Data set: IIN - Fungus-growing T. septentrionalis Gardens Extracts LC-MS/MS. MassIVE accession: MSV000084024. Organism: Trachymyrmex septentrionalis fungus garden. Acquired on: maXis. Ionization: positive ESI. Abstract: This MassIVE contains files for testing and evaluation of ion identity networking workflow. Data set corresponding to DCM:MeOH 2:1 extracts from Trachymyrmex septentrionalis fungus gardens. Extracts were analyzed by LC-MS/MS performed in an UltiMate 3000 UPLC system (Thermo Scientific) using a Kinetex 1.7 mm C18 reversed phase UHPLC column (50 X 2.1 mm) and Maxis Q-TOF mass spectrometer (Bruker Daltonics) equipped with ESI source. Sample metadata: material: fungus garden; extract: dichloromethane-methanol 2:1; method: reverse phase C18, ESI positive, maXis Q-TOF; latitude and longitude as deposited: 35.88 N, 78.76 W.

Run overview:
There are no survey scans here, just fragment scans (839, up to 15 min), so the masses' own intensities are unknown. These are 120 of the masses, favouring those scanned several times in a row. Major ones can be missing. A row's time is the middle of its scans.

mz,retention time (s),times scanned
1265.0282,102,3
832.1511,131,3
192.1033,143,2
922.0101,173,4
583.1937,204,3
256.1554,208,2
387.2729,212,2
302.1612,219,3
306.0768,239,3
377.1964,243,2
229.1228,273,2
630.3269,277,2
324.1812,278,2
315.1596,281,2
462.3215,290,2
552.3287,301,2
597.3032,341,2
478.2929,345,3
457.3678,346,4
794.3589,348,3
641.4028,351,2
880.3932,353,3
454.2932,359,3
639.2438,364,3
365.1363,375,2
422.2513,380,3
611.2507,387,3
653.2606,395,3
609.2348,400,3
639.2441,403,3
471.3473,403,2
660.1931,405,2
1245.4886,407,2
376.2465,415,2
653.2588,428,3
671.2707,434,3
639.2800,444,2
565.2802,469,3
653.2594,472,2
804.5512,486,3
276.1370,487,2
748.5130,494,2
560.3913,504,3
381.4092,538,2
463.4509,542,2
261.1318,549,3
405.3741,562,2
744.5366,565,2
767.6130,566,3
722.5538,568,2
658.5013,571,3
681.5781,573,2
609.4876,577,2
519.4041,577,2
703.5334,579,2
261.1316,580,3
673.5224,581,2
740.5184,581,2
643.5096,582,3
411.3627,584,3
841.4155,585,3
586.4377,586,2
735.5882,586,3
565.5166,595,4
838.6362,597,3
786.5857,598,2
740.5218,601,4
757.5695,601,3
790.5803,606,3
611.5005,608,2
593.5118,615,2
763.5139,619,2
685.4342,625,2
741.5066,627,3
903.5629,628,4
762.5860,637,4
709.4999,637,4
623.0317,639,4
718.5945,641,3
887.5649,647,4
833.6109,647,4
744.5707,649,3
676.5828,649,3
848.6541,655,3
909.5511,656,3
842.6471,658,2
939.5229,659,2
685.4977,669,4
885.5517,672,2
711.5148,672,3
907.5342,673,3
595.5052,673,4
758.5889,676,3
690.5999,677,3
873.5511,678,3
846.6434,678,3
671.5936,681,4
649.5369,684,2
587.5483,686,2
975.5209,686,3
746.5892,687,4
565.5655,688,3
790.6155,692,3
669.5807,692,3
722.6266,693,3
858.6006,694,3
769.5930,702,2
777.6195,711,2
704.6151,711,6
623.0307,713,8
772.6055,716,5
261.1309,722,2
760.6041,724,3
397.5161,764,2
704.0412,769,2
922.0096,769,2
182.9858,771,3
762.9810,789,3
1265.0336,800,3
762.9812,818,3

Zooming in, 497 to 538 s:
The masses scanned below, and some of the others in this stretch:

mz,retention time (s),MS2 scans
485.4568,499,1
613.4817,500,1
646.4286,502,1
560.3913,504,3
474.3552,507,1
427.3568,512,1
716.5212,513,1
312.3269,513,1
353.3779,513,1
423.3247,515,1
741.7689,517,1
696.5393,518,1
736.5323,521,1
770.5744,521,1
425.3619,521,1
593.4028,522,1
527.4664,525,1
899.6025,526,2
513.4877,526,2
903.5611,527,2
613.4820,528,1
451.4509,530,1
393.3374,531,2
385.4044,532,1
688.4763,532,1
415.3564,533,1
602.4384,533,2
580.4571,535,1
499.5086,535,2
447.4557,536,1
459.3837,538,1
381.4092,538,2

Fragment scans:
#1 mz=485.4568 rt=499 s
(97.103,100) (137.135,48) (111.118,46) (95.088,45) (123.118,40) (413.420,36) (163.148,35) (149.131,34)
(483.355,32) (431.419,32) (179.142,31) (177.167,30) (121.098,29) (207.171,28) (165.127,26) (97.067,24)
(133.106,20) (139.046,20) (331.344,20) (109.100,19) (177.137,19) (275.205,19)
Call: Fragments with one fitting formula: 163.148 C12H19+, 111.118 C8H15+. Formula: undetermined. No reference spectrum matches.

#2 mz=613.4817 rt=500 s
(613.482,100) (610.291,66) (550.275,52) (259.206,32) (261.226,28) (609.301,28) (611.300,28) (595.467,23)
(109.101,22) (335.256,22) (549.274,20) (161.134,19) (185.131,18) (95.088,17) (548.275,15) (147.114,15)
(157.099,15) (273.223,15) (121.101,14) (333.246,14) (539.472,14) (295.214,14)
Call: Tentative composition C39H65O5+. Much of the strong signal is not assigned to this ion.

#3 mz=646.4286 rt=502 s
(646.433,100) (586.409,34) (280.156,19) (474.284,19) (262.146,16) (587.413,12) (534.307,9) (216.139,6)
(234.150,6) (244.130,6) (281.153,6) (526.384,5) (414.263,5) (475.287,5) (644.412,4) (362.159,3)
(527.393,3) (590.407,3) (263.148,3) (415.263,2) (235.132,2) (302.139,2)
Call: Tentative composition C35H61NNaO8+.
Assigned peaks:
646.433 precursor
534.307 C27H45NNaO8+
526.384 C31H53NNaO4+
474.284 C25H41NNaO6+
414.263 C23H37NNaO4+
362.159 C17H25NNaO6+
302.139 C17H20NO4+
280.156 C15H22NO4+
262.146 C15H20NO3+
244.130 C13H19NNaO2+
235.132 C14H19O3+
234.150 C14H20NO2+
216.139 C14H18NO+

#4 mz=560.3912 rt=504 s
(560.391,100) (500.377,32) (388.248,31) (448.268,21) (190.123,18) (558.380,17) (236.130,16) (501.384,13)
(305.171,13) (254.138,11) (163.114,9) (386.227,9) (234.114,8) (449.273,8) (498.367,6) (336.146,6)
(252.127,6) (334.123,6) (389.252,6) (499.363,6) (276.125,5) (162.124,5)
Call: Ion C31H55NNaO6+, likely [M+Na]+ of C31H55NO6; structure open.
Assigned peaks:
560.391 precursor
500.377 C31H50NO4+
448.268 C23H39NNaO6+
388.248 C21H35NNaO4+
386.227 C21H33NNaO4+
334.123 C15H21NNaO6+
305.171 C16H26NaO4+
236.130 C13H18NO3+
234.114 C13H16NO3+
190.123 C12H16NO+
162.124 C9H17NNa+

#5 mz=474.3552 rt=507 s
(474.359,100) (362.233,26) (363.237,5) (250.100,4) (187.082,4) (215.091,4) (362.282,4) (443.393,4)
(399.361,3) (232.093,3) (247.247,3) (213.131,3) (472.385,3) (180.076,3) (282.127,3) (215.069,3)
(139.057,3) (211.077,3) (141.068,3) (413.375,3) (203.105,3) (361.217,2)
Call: Tentative composition C27H49NNaO4+. Another ion of the same compound would help confirm this.
Assigned peaks:
474.359 precursor
399.361 C26H48NaO+
362.233 C19H33NNaO4+
232.093 C11H15NNaO3+

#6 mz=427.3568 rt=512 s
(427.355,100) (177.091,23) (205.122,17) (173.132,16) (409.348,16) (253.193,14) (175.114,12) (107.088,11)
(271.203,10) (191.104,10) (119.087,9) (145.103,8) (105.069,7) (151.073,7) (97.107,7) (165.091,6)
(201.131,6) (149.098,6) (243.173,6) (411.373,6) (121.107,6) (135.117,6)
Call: Ion formula C29H47O2+; adduct and structure open.

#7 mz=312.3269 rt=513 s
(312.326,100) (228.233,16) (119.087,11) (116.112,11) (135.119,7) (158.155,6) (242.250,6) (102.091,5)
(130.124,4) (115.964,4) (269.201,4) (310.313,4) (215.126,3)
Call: Ion C20H42NO+, likely [M+H]+ of C20H41NO; structure open.

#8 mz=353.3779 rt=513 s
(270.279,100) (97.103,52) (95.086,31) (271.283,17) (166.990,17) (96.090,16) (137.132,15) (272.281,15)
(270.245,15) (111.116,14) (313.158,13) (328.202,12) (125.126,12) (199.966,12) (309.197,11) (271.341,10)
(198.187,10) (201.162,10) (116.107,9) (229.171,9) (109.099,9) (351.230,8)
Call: Fragments with one fitting formula: 111.116 C8H15+, 95.086 C7H11+. Formula: undetermined. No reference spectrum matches.

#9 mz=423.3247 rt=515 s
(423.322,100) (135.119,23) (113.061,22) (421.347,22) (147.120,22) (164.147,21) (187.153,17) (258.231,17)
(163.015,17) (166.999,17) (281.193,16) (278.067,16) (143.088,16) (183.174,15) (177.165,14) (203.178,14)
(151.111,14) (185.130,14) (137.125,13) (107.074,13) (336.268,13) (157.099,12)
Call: Tentative composition C27H44NaO2+. Another ion of the same compound would help confirm this.

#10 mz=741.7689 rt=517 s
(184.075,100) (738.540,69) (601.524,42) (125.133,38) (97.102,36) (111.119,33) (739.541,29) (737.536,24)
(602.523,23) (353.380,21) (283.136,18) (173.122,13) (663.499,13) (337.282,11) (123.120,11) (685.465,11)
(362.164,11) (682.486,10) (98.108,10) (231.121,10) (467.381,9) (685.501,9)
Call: Fragments with one fitting formula: 125.133 C9H17+, 97.102 C7H13+. Formula: undetermined. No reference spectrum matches.

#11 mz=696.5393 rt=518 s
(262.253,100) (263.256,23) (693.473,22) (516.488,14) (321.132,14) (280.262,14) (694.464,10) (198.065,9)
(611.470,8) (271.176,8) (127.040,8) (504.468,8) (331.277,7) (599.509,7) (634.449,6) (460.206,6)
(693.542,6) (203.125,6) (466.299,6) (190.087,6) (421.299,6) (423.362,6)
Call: Ion formula C40H74NO8+; adduct and structure open. Likely class: Sphingolipids.
Assigned peaks:
611.470 C39H63O5+
321.132 C17H21O6+
280.262 C18H34NO+
262.253 C18H32N+
190.087 C11H12NO2+
127.040 C6H7O3+

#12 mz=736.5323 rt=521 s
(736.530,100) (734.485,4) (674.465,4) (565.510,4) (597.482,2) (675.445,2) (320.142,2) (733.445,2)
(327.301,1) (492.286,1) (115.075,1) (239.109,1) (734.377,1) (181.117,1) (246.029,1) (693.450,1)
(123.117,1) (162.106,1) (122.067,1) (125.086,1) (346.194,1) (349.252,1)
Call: Tentative composition C40H75NNaO9+. Another ion of the same compound would help confirm this.
Assigned peaks:
736.530 precursor
123.117 C9H15+
115.075 C6H11O2+

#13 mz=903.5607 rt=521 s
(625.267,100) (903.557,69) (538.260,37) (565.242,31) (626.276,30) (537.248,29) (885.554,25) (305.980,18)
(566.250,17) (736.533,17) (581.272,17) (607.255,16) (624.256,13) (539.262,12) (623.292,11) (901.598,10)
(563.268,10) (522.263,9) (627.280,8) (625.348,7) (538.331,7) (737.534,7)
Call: Tentative composition C55H75N4O7+. The call may need more than this one scan.
Candidates for C55H74N4O7 [M+H]+, with the chance of each:
C=Cc1c(C)c2cc3nc(c4c5nc(cc6[nH]c(cc1[nH]2)c(C)c6CC)C(C)=C5C(=O)OC4(O)C(=O)OC)C(CCC(=O)OCC=C(C)CCCC(C)CCCC(C)CCCC(C)C)C3C: 0.11
none of these: 0.89
Assigned peaks:
903.557 precursor
885.554 C55H73N4O6+
736.533 C49H70NO4+
625.267 C35H37N4O7+
607.255 C35H35N4O6+
581.272 C34H37N4O5+
566.250 C35H36NO6+
565.242 C33H33N4O5+
563.268 C34H35N4O4+
538.260 C34H36NO5+
537.248 C32H33N4O4+

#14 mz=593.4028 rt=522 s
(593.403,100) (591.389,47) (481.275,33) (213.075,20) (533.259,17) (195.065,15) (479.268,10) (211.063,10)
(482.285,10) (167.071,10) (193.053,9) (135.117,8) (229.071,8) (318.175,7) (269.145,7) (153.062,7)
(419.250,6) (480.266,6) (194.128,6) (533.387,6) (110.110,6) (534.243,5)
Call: Ion formula C32H58NaO8+; adduct and structure open. This scan alone may not settle the call.
Assigned peaks:
593.403 precursor
533.387 C32H53O6+
481.275 C24H42NaO8+
229.071 C10H13O6+
195.065 C10H11O4+
167.071 C9H11O3+
135.117 C10H15+

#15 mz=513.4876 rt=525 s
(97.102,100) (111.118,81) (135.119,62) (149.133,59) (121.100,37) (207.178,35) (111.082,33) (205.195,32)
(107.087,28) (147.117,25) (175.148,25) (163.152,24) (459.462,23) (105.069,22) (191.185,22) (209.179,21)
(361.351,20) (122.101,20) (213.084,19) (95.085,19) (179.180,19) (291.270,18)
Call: Tentative composition C32H65O4+. This scan alone may not settle the call. Much of the strong signal is not assigned to this ion.

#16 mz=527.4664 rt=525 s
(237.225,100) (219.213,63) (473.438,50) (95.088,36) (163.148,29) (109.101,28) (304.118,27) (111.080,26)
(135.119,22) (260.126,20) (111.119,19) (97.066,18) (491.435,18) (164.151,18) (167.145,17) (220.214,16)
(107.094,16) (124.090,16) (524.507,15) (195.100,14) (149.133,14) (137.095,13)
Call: Tentative composition C32H63O5+. Much of the strong signal is not assigned to this ion.

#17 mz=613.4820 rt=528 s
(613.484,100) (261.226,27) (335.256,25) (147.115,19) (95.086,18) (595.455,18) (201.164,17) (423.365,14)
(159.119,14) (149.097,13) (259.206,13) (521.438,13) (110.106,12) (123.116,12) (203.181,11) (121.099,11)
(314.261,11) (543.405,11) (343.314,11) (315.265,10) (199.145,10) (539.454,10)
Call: Tentative composition C39H65O5+.

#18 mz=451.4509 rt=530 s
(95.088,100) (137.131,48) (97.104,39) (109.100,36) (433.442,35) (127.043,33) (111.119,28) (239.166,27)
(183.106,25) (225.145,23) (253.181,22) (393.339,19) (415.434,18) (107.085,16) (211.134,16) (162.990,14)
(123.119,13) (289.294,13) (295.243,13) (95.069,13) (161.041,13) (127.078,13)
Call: Tentative composition C30H59O2+. Much of the strong signal is not assigned to this ion.

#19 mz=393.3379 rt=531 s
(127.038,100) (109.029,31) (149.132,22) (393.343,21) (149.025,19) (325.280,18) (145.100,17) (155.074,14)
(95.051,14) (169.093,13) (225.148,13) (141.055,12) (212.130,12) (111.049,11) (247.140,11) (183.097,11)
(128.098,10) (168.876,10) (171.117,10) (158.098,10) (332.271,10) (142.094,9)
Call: Fragments with one fitting formula: 171.117 C13H15+, 158.098 C11H12N+, 109.029 C6H5O2+. Formula: undetermined. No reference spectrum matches.

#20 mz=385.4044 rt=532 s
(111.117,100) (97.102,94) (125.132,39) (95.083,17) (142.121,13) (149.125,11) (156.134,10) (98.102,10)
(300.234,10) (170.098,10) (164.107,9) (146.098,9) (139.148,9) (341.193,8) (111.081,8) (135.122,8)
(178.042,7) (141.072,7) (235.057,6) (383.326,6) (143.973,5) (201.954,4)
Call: Fragments with one fitting formula: 139.148 C10H19+, 125.132 C9H17+, 111.117 C8H15+, 97.102 C7H13+. Formula: undetermined. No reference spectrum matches.

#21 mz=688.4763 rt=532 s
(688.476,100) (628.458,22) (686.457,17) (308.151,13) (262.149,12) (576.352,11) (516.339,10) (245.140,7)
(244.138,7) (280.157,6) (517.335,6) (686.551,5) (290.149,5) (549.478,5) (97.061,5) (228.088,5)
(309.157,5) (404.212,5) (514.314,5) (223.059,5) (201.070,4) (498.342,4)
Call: Neutral losses: C2H4O2 to 628.458. Formula: undetermined. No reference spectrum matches.

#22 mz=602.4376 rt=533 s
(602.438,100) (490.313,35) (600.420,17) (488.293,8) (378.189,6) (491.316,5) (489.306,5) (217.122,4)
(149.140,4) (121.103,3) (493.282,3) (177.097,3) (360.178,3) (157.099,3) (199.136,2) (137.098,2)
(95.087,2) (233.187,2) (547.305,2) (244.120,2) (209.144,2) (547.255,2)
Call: Tentative composition C34H61NNaO6+.
Assigned peaks:
602.438 precursor
490.313 C26H45NNaO6+
378.189 C18H29NNaO6+
360.178 C18H27NNaO5+
244.120 C11H18NO5+
233.187 C14H26NaO+
217.122 C14H17O2+

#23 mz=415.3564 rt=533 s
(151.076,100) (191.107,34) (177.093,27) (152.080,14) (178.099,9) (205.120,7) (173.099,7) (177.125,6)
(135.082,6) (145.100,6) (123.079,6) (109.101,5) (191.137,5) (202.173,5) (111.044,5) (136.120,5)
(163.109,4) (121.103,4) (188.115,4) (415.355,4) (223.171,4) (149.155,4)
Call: Ion formula C28H47O2+; adduct and structure open. This scan alone may not settle the call.
Candidates for C28H46O2 [M+H]+, with the chance of each:
CC(C)=CCCC(C)CCCC(C)CCCC1(C)CCc2cc(O)c(C)c(C)c2O1: 0.14
CC(C)=CCCC(C)CCCC(C)CCCC1(C)CCc2c(C)c(O)cc(C)c2O1: 0.06
none of these: 0.80
Assigned peaks:
415.355 precursor
191.107 C12H15O2+
151.076 C9H11O2+
145.100 C11H13+
111.044 C6H7O2+
109.101 C8H13+

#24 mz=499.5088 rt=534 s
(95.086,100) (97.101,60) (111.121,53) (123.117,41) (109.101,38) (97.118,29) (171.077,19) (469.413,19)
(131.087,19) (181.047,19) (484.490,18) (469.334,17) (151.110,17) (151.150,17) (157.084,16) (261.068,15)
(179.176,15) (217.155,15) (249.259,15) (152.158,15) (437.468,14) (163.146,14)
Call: Fragments with one fitting formula: 123.117 C9H15+, 109.101 C8H13+, 97.101 C7H13+, 95.086 C7H11+. Formula: undetermined. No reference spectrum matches.

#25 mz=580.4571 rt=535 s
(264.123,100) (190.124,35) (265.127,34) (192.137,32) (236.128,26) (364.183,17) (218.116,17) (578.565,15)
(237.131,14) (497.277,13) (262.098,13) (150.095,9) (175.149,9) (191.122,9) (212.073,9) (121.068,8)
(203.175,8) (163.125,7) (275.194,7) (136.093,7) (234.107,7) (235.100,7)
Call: Tentative composition C34H62NO6+. Another ion of the same compound would help confirm this.
Assigned peaks:
264.123 C14H18NO4+
236.128 C13H18NO3+
218.116 C13H16NO2+
192.137 C12H18NO+
175.149 C13H19+

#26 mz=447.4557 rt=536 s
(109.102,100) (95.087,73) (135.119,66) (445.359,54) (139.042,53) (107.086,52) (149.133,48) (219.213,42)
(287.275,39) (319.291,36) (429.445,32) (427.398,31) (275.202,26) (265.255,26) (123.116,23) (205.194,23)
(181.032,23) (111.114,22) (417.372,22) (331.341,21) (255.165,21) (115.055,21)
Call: Neutral losses: H2O to 429.445. Fragments with one fitting formula: 149.133 C11H17+, 115.055 C9H7+, 109.102 C8H13+, 107.086 C8H11+. Formula: undetermined. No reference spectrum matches.

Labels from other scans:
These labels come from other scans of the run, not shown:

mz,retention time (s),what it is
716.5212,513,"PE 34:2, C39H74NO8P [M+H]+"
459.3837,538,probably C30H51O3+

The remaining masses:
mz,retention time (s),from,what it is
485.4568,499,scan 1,unknown
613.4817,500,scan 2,tentatively C39H65O5+ (the spectrum may be mixed)
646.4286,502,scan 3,tentatively C35H61NNaO8+
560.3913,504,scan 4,probably C31H55NO6 [M+Na]+
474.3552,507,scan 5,tentatively C27H49NNaO4+
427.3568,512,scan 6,probably C29H47O2+
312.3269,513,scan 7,probably C20H41NO [M+H]+
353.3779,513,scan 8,unknown
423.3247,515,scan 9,tentatively C27H44NaO2+
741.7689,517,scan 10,unknown
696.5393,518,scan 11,C40H74NO8+
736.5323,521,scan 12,tentatively C40H75NNaO9+
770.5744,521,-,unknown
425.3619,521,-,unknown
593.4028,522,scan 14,probably C32H58NaO8+
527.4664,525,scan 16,tentatively C32H63O5+ (the spectrum may be mixed)
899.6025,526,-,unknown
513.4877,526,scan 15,tentatively C32H65O4+ (the spectrum may be mixed)
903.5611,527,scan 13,tentatively C55H75N4O7+
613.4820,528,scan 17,tentatively C39H65O5+
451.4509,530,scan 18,tentatively C30H59O2+ (the spectrum may be mixed)
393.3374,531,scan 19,unknown
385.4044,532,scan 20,unknown
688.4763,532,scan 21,unknown
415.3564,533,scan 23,probably C28H47O2+
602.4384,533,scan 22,tentatively C34H61NNaO6+
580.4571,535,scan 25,tentatively C34H62NO6+
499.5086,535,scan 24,unknown
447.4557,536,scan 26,unknown
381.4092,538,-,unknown